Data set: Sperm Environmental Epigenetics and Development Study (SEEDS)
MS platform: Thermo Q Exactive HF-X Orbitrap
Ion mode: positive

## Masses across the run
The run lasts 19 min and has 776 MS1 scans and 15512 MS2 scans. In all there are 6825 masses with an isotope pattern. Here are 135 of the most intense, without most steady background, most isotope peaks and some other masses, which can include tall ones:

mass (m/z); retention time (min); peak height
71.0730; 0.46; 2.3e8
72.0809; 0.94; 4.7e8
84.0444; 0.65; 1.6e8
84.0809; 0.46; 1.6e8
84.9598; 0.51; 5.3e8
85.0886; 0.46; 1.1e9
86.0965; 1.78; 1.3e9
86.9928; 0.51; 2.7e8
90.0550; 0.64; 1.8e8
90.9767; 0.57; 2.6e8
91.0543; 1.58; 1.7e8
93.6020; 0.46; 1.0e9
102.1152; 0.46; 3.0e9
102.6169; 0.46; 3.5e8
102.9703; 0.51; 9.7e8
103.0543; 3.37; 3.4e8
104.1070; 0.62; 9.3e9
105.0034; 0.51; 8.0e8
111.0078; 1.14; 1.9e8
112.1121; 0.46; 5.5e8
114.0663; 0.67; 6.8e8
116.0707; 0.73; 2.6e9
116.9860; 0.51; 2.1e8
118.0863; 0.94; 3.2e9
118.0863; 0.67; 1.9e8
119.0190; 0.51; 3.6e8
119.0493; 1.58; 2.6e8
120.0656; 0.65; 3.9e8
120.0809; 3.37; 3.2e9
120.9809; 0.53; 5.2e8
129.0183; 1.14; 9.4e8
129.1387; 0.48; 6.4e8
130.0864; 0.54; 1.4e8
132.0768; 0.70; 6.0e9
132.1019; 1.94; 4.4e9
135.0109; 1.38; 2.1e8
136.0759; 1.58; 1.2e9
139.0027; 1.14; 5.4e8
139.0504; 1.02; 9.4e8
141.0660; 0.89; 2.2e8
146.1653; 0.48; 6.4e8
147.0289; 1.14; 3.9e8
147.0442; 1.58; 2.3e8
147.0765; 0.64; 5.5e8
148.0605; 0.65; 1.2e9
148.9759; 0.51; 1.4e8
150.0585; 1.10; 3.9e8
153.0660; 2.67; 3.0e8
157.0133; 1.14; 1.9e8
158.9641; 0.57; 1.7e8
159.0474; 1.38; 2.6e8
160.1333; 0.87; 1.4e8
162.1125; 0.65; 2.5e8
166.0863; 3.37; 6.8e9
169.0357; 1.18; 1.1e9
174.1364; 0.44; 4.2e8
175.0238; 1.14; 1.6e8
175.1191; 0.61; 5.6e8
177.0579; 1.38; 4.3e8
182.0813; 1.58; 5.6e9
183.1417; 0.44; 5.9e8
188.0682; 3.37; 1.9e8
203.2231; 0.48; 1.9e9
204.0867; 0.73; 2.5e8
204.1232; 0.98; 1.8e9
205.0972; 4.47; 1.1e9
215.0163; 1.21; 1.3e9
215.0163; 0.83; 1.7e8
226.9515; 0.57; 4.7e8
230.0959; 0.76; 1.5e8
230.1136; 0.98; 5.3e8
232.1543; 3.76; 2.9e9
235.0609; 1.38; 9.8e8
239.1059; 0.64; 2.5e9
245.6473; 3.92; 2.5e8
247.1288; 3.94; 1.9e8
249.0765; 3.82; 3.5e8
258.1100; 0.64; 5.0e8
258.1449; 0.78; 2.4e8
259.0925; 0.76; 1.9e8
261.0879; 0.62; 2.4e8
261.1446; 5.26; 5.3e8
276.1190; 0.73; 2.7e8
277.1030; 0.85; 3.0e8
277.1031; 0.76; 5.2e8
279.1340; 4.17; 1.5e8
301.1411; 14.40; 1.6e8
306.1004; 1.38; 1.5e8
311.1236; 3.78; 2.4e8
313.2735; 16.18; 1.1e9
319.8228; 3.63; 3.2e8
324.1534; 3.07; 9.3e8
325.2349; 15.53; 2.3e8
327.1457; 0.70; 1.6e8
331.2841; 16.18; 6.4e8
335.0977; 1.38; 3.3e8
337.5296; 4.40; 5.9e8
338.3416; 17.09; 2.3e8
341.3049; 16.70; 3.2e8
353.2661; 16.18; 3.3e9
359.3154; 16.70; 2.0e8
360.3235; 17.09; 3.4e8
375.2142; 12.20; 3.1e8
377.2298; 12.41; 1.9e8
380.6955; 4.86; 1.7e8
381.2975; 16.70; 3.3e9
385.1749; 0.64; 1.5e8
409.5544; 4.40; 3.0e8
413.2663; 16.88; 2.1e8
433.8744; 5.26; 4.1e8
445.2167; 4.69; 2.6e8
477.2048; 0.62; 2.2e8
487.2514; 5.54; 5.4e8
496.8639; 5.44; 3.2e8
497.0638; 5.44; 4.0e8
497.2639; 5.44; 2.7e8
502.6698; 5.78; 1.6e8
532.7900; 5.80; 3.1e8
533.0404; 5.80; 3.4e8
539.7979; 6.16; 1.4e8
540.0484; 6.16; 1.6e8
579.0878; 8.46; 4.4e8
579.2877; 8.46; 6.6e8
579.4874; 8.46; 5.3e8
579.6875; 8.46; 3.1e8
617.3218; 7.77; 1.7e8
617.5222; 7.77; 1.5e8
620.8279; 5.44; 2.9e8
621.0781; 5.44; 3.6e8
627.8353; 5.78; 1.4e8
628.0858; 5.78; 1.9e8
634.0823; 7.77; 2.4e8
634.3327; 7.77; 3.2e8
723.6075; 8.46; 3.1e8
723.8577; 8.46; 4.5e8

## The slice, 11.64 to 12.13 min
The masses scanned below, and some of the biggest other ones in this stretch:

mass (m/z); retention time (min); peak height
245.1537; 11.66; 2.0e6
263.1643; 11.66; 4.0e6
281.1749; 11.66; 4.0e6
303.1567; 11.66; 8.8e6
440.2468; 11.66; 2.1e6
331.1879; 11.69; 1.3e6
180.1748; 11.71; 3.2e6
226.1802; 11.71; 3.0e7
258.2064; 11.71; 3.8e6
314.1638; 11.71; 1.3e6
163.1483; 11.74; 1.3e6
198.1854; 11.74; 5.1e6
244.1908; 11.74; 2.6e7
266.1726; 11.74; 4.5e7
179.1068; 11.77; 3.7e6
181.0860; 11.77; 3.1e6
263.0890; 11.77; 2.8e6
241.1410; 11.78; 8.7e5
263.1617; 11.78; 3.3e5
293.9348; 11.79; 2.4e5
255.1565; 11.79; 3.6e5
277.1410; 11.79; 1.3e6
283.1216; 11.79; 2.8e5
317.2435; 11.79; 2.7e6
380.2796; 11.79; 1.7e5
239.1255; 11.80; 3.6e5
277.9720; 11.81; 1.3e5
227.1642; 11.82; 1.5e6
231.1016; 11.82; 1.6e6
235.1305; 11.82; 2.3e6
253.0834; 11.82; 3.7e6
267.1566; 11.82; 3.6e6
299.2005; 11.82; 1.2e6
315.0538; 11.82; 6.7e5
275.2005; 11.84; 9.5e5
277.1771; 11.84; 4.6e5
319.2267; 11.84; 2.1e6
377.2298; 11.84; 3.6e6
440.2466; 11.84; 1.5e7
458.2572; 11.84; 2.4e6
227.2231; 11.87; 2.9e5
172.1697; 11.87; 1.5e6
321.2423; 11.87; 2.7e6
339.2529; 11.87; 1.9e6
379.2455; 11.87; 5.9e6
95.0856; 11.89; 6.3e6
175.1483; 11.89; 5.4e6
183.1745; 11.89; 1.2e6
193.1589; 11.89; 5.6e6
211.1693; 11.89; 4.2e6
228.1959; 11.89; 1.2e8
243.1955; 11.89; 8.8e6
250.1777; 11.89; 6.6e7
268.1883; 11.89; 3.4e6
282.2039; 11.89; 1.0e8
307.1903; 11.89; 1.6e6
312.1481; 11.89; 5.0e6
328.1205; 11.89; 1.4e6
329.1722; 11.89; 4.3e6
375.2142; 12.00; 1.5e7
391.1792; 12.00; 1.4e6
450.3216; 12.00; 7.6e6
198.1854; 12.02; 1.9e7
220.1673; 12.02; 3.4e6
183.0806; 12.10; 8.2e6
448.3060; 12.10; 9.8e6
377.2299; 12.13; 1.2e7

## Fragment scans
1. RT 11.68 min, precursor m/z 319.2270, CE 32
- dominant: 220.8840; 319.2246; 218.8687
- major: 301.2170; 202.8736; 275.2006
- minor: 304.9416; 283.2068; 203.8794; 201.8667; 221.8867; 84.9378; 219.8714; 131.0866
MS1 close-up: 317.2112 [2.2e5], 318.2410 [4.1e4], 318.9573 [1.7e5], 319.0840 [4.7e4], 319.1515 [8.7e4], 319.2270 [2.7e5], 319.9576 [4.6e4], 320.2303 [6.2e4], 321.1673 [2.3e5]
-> Losses from the precursor: H2O to 301.2170. The spectrum may be mixed.

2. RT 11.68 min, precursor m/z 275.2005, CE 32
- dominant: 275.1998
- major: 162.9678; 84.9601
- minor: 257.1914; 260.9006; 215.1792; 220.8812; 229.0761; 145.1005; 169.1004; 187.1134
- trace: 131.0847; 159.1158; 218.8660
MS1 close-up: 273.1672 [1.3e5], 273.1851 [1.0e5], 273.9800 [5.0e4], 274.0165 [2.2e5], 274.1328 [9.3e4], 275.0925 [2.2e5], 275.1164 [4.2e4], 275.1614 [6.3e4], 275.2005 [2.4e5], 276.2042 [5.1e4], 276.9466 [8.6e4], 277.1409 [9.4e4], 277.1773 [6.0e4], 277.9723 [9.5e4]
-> Composition C18H27O2+; not identified further. A better scan would help confirm this. The spectrum may be mixed.

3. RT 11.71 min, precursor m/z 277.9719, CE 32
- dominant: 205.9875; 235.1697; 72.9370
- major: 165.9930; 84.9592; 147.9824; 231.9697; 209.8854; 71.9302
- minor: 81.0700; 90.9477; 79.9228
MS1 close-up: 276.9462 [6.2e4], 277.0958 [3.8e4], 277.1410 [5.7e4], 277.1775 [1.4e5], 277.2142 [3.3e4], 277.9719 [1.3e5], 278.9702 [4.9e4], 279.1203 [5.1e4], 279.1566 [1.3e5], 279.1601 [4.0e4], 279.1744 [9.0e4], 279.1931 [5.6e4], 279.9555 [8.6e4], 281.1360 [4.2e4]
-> Likely inorganic or metal-containing ion. Confidence 0.80.

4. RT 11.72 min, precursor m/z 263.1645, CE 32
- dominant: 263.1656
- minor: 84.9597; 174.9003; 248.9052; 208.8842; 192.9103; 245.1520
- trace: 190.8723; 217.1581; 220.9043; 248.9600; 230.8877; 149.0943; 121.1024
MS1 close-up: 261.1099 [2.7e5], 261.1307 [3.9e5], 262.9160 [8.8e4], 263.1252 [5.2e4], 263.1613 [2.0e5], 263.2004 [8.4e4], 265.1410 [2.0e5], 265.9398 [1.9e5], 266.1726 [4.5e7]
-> Composition C16H23O3+; not identified further. A better scan would help confirm this.

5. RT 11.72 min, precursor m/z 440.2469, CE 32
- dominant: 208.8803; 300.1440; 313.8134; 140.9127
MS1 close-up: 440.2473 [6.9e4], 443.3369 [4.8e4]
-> Best ion formula, uncertain: C23H38NO5S+. A better scan would help confirm this. Much of the strong signal is not assigned to this ion.

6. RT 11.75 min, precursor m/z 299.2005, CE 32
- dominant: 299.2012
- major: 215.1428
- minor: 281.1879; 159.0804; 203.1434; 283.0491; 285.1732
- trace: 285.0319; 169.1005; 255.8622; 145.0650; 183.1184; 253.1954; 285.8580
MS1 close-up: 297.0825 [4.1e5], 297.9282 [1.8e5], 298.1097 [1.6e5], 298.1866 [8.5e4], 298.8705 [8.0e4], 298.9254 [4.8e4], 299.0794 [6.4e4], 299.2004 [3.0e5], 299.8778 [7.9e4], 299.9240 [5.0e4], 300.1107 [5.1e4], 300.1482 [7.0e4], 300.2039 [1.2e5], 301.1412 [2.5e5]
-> Composition C20H27O2+; not identified further. Confidence 0.99.
Chance of each structure for C20H26O2 [M+H]+:
Norethynodrel, C#CC1(O)CCC2C3CCC4=C(CCC(=O)C4)C3CCC21C (0.10)
not listed (0.90)
Peak assignments:
m/z 145.0650 C10H9O+
m/z 159.0804 C11H11O+
m/z 169.1005 C13H13+
m/z 203.1434 C14H19O+ loss of C6H8O
m/z 215.1428 C15H19O+ loss of C5H8O
m/z 253.1954 C19H25+ loss of CH2O2
m/z 299.2012 C20H27O2+ precursor

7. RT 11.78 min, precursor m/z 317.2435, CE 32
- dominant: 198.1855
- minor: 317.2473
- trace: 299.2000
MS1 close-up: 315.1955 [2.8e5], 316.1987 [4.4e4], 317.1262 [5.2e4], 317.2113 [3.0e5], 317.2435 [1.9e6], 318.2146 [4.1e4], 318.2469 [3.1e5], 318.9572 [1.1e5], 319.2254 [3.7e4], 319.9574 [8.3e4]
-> Best ion formula, uncertain: C16H33N2O4+. Confidence 0.77.
Chance of each structure for C16H32N2O4 [M+H]+:
2-[2-(decanoylamino)ethyl-(2-hydroxyethyl)amino]acetic acid, CCCCCCCCCC(=O)NCCN(CCO)CC(=O)O (0.24)
not listed (0.76)
Peak assignments:
m/z 198.1855 C12H24NO+
m/z 317.2473 C16H33N2O4+ precursor

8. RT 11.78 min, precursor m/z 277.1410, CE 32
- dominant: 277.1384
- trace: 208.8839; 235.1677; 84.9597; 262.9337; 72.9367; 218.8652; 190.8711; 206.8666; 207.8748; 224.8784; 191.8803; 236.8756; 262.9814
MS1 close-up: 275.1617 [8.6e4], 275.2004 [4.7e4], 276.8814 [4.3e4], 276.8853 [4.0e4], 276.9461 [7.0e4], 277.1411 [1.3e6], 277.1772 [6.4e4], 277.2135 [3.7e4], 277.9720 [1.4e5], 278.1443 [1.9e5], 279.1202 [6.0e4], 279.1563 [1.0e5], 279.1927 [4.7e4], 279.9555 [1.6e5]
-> Likely inorganic or metal-containing ion. Confidence 0.80.

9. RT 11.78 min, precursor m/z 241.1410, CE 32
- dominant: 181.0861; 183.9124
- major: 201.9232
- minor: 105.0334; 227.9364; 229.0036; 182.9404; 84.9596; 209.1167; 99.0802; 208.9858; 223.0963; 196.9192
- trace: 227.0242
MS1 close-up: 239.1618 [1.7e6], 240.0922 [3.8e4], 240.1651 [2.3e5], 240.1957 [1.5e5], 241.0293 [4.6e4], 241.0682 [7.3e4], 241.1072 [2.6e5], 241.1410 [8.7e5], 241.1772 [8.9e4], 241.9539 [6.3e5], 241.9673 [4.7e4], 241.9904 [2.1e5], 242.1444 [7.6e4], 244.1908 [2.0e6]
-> Low-mass fragments fit 99.0802 C6H11O+.

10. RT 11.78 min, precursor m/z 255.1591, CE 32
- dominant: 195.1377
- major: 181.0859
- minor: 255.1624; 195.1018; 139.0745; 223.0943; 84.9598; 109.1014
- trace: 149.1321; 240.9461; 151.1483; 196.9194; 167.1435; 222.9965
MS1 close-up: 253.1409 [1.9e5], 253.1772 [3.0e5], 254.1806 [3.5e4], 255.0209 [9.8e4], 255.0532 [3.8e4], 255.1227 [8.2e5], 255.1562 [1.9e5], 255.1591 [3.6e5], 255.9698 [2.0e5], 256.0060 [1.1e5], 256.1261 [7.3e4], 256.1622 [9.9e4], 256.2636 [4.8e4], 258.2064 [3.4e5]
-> Best ion formula, uncertain: C14H23O4+. Confidence 0.53. The spectrum may be mixed.
Peak assignments:
m/z 109.1014 C8H13+
m/z 149.1321 C11H17+
m/z 151.1483 C11H19+
m/z 167.1435 C11H19O+ loss of C3H4O3
m/z 181.0859 C10H13O3+ loss of C4H10O
m/z 195.1018 C11H15O3+ loss of C3H8O
m/z 195.1377 C12H19O2+ loss of C2H4O2

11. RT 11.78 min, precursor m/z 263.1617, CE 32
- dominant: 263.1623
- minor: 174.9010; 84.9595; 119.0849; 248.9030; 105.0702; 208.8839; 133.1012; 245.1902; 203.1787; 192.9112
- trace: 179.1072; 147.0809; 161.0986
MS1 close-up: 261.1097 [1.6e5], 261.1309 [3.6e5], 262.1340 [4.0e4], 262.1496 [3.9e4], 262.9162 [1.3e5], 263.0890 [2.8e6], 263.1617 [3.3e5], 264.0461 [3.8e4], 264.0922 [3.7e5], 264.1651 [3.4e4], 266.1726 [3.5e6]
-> Likely inorganic or metal-containing ion. A better scan would help confirm this. Confidence 0.78. The spectrum may be mixed.

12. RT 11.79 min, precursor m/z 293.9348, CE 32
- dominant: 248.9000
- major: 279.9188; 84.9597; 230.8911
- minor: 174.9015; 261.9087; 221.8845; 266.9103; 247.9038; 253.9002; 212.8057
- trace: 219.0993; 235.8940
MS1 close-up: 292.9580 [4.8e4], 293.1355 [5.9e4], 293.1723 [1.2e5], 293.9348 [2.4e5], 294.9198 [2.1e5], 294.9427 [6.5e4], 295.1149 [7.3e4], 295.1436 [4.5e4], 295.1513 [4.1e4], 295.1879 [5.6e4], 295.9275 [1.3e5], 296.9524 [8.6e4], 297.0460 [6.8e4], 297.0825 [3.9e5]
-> Likely inorganic or metal-containing ion. Confidence 0.80.

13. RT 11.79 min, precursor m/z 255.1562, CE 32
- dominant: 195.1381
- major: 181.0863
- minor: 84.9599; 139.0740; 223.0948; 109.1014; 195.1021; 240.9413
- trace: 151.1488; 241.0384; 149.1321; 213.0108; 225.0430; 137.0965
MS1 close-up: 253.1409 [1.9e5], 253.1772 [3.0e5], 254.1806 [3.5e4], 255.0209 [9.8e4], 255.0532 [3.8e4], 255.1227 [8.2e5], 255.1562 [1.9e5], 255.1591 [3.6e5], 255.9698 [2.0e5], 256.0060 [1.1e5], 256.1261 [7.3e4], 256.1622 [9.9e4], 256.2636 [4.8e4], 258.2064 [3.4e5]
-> No annotation. The spectrum may be mixed.

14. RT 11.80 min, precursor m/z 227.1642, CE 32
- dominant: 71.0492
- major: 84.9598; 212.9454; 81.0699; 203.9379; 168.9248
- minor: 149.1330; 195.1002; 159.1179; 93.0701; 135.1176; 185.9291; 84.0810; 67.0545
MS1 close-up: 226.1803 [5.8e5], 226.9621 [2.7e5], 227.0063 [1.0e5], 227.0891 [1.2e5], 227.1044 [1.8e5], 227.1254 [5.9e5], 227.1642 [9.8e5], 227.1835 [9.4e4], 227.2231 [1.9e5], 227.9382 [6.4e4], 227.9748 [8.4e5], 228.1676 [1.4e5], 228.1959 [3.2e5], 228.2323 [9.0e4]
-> Low-mass fragments fit 149.1330 C11H17+, 93.0701 C7H9+, 81.0699 C6H9+, 71.0492 C4H7O+, 67.0545 C5H7+. The spectrum may be mixed.

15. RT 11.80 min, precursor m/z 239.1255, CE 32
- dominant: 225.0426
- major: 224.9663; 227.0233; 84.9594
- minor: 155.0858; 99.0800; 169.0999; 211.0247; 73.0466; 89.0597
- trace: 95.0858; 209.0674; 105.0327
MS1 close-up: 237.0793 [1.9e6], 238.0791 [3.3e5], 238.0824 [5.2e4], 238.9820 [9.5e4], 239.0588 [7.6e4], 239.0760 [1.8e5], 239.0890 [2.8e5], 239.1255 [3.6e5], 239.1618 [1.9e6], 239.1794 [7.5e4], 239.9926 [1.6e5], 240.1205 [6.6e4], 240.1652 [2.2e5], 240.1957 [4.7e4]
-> Likely siloxane background ion. Confidence 0.95. The spectrum may be mixed.

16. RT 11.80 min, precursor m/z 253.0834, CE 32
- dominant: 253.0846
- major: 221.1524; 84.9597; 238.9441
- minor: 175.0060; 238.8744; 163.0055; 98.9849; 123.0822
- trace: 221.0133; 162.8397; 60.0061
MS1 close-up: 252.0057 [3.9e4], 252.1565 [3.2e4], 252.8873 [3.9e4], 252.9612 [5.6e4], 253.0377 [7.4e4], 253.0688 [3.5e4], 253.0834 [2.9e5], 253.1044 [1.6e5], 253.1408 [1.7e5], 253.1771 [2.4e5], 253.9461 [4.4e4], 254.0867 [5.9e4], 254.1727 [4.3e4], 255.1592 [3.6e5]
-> Composition C14H14NaO3+; not identified further. This ion alone may not settle the call. The spectrum may be mixed.

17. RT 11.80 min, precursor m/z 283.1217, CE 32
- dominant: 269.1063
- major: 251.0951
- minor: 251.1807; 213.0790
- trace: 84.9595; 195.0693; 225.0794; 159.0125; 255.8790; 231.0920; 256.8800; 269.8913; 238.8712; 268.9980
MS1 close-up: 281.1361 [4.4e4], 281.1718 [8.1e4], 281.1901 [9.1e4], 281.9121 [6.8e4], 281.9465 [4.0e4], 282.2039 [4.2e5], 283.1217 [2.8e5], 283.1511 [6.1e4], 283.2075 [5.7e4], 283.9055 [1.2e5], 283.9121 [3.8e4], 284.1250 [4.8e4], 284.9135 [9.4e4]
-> Losses from the precursor: CH4O to 251.0951. Formula candidates: C11H23O6S+ 0.19.

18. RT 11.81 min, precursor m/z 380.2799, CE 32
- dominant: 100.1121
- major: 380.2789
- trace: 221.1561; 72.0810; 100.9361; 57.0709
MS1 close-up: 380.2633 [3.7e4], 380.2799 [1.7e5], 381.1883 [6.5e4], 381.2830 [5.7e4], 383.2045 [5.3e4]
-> Best ion formula, uncertain: C22H38NO4+. Confidence 0.58.
Peak assignments:
m/z 72.0810 C4H10N+
m/z 100.1121 C6H14N+
m/z 380.2789 C22H38NO4+ precursor

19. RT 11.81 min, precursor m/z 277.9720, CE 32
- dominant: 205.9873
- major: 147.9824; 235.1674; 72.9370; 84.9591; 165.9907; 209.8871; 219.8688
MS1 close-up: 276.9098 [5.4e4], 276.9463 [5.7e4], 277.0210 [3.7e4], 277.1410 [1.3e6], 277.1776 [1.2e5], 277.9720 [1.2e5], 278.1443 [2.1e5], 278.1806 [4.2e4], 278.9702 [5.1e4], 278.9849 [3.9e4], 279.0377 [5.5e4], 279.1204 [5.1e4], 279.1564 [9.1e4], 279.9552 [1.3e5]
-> Likely inorganic or metal-containing ion. Confidence 0.80. The spectrum may be mixed.

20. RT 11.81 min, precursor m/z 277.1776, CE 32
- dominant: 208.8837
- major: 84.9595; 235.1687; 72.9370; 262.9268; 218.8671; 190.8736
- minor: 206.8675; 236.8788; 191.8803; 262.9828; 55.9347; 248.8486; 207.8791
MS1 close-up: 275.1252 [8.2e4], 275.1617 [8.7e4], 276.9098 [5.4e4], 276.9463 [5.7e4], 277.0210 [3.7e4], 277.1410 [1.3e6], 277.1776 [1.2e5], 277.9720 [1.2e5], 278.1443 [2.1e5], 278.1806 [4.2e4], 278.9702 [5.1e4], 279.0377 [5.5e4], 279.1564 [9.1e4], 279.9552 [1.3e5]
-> Likely inorganic or metal-containing ion. Confidence 0.80. The spectrum may be mixed.

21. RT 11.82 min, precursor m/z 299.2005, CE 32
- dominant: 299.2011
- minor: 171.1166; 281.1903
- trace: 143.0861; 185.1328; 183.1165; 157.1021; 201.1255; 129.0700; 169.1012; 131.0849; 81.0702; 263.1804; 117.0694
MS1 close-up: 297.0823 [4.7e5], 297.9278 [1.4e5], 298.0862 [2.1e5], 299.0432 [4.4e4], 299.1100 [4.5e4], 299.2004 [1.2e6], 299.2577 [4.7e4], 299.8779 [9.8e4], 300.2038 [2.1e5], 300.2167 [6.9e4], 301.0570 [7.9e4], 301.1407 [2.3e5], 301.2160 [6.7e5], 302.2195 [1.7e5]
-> Composition C20H27O2+; not identified further. Confidence 1.00.
Chance of each structure for C20H30O4 [M+H-2H2O]+:
Prostaglandin J2, CCCCCC(O)C=CC1C(=O)C=CC1CC=CCCCC(=O)O (0.12)
not listed (0.88)
Peak assignments:
m/z 81.0702 C6H9+
m/z 117.0694 C9H9+
m/z 129.0700 C10H9+
m/z 131.0849 C10H11+
m/z 143.0861 C11H11+
m/z 157.1021 C12H13+
m/z 169.1012 C13H13+
m/z 171.1166 C13H15+
m/z 183.1165 C14H15+
m/z 185.1328 C14H17+
m/z 263.1804 C20H23+ loss of 2 H2O
m/z 281.1903 C20H25O+ loss of H2O
m/z 299.2011 C20H27O2+ precursor

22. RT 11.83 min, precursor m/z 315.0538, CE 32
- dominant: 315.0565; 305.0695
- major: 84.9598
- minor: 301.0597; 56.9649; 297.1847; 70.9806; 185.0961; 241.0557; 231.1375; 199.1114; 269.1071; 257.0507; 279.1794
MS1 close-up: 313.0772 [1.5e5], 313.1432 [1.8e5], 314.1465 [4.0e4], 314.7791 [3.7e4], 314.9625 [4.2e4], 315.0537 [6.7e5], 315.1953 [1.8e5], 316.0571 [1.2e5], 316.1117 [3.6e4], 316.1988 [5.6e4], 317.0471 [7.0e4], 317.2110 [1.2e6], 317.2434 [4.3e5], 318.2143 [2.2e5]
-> No confident match or formula.

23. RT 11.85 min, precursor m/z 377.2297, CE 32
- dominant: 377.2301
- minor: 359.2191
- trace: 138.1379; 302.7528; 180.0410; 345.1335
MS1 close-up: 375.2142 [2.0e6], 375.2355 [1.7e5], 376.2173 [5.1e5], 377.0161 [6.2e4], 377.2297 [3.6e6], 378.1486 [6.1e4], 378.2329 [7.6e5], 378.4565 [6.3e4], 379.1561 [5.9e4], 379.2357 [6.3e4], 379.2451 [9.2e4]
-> Composition C20H34NaO5+; not identified further. Confidence 0.94.
Chance of each structure for C20H34O5 [M+Na]+:
alprostadil, CCCCCC(O)C=CC1C(O)CC(=O)C1CCCCCCC(=O)O (0.34)
not listed (0.66)
Peak assignments:
m/z 359.2191 C20H32NaO4+ loss of H2O
m/z 377.2301 C20H34NaO5+ precursor

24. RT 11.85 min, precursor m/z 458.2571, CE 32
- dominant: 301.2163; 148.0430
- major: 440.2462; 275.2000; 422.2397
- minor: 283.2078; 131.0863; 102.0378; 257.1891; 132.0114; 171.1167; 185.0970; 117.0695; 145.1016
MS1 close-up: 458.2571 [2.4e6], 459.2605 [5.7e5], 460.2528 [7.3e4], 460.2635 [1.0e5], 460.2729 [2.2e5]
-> Likely formula C23H39NO6S ([M+H]+, ion C23H40NO6S+). Confidence 0.86.
Chance of each structure for C23H39NO6S [M+H]+:
eLTB3, CCCCCC=CCC(O)CC=CC=CC(SCC(N)C(=O)O)C(O)CCCC(=O)O (0.10)
not listed (0.90)
Peak assignments:
m/z 102.0378 C4H8NS+
m/z 117.0695 C9H9+
m/z 131.0863 C10H11+
m/z 132.0114 C4H6NO2S+
m/z 145.1016 C11H13+
m/z 148.0430 C5H10NO2S+
m/z 171.1167 C13H15+
m/z 185.0970 C13H13O+
m/z 275.2000 C18H27O2+
m/z 301.2163 C20H29O2+
m/z 440.2462 C23H38NO5S+ loss of H2O

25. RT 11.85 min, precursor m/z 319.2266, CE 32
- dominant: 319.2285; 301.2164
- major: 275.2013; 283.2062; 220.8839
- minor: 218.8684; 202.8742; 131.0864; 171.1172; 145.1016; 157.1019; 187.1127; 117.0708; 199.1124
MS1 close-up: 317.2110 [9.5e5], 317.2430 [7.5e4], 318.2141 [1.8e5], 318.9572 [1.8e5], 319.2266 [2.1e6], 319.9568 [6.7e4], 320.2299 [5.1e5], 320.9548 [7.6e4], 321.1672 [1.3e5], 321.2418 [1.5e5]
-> Composition C20H31O3+; not identified further. Confidence 1.00.
Chance of each structure:
PGB1, CCCCCC(O)C=CC1=C(CCCCCCC(=O)O)C(=O)CC1 as [M+H-H2O]+ (0.44)
alprostadil, CCCCCC(O)C=CC1C(O)CC(=O)C1CCCCCCC(=O)O as [M+H-2H2O]+ (0.12)
CCCCCC(O)C=CC1=C(CCCCCCC(=O)O)CCC1=O as [M+H-H2O]+ (0.10)
CCCCCC1C(=O)C=CC1C=CC(O)CCCCCCC(=O)O as [M+H-H2O]+ (0.04)
CCCCCC1=C(C=CC(O)CCCCCCC(=O)O)C(=O)CC1 as [M+H-H2O]+ (0.03)
not listed (0.27)
Peak assignments:
m/z 117.0708 C9H9+
m/z 131.0864 C10H11+
m/z 145.1016 C11H13+
m/z 157.1019 C12H13+
m/z 171.1172 C13H15+
m/z 187.1127 C13H15O+
m/z 275.2013 C18H27O2+ loss of C2H4O
m/z 283.2062 C20H27O+ loss of 2 H2O
m/z 301.2164 C20H29O2+ loss of H2O
m/z 319.2285 C20H31O3+ precursor

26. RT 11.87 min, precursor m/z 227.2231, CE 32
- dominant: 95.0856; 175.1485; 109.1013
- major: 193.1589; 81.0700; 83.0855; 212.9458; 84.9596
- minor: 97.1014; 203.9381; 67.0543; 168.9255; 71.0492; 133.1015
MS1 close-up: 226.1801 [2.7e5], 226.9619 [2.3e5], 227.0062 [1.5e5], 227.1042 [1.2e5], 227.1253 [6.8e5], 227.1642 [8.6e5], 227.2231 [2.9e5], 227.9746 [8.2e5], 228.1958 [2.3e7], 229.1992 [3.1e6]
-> Best ion formula, uncertain: C12H27N4+. The call may need more than this one scan. The spectrum may be mixed.

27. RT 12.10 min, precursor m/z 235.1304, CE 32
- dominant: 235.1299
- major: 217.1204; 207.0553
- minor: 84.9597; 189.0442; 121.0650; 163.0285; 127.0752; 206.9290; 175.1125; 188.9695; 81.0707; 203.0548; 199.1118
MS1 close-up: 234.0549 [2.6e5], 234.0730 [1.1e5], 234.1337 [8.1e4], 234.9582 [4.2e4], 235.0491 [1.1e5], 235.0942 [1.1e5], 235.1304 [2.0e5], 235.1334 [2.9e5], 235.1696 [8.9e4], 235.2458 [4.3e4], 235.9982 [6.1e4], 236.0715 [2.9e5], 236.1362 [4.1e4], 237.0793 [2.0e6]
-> Best ion formula, uncertain: C12H20NaO3+. The call may need more than this one scan. The spectrum may be mixed.

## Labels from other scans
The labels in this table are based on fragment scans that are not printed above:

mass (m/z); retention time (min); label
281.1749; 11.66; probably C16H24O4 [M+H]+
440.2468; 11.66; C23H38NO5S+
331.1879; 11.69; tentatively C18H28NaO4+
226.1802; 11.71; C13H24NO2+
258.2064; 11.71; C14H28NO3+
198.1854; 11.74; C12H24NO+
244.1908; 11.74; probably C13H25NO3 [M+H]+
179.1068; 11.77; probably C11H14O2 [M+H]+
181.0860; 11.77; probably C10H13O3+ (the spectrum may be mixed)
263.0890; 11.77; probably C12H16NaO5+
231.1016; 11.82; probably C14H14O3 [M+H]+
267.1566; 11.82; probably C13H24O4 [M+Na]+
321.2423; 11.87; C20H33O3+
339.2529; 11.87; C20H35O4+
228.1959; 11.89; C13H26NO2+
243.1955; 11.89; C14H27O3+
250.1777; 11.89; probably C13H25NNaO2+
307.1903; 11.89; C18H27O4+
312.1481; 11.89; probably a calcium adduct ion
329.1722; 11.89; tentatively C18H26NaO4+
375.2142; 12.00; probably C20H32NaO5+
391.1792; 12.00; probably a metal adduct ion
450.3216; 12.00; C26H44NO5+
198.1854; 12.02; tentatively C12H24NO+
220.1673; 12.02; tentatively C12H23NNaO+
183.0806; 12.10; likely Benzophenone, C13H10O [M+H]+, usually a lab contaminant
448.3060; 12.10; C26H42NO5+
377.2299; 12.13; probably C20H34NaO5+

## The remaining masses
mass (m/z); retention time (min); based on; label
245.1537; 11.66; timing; probably [M+H-2H2O]+ of the molecule that gives 281.1749 (C16H24O4)
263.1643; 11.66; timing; probably [M+H-H2O]+ of the molecule that gives 281.1749 (C16H24O4)
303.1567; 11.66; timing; probably [M+Na]+ of the molecule that gives 281.1749 (C16H24O4)
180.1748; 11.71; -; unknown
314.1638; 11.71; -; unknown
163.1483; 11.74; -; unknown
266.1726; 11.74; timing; probably [M+Na]+ of the molecule that gives 244.1908 (C13H25NO3)
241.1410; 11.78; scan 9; unknown
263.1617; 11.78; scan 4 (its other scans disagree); probably C16H23O3+
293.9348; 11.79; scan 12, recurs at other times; probably an inorganic or metal-containing ion (perhaps background, or a peak's tail)
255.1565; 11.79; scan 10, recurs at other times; tentatively C14H23O4+ (the spectrum may be mixed) (perhaps background, or a peak's tail)
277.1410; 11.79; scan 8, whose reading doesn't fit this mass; unknown
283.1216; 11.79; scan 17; unknown
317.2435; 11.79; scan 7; tentatively C16H33N2O4+
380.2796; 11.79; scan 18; tentatively C22H38NO4+
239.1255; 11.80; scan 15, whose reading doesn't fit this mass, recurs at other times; unknown (perhaps background, or a peak's tail)
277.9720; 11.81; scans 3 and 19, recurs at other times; probably an inorganic or metal-containing ion (perhaps background, or a peak's tail)
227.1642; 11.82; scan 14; unknown
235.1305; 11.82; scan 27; tentatively C12H20NaO3+ (the spectrum may be mixed)
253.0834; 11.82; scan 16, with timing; probably [M+Na]+ of the molecule that gives 231.1016 (C14H14O3)
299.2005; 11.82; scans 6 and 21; C20H27O2+
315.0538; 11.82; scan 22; unknown
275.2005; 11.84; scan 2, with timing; C18H27O2+, probably an in-source fragment of the molecule that gives 458.2572 (C23H39NO6S)
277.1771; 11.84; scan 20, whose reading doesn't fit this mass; unknown
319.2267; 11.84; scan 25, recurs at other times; C20H31O3+ (perhaps background, or a peak's tail)
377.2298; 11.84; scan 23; C20H34NaO5+
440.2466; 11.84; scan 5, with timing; probably [M+H-H2O]+ of the molecule that gives 458.2572 (C23H39NO6S)
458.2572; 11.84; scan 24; probably C23H39NO6S [M+H]+
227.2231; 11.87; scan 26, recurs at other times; tentatively C12H27N4+ (the spectrum may be mixed) (perhaps background, or a peak's tail)
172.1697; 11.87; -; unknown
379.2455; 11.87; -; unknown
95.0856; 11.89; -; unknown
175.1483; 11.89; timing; probably [M+H-2H2O]+ of the molecule that gives 228.1959 (C13H22O2)
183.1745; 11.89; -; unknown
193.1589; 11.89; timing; probably [M+H-H2O]+ of the molecule that gives 228.1959 (C13H22O2)
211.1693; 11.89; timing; probably [M+H]+ of the molecule that gives 228.1959 (C13H22O2)
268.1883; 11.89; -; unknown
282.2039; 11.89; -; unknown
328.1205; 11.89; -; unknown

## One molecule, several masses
- At 11.66 min, 4 masses probably come from one molecule, C16H24O4: 281.1749 [M+H]+, 303.1567 [M+Na]+, 263.1643 [M+H-H2O]+ and 245.1537 [M+H-2H2O]+.
- At 11.74 min, 2 masses probably come from one molecule, C13H25NO3: 244.1908 [M+H]+ and 266.1726 [M+Na]+.
- At 11.82 min, 2 masses probably come from one molecule, C14H14O3: 231.1016 [M+H]+ and 253.0834 [M+Na]+.
- At 11.84 min, 3 masses probably come from one molecule, C23H39NO6S: 458.2572 [M+H]+, 440.2466 [M+H-H2O]+ and 275.2005 fragment.
- At 11.89 min, 4 masses probably come from one molecule, C13H22O2: 228.1959 [M+NH4]+, 211.1693 [M+H]+, 193.1589 [M+H-H2O]+ and 175.1483 [M+H-2H2O]+.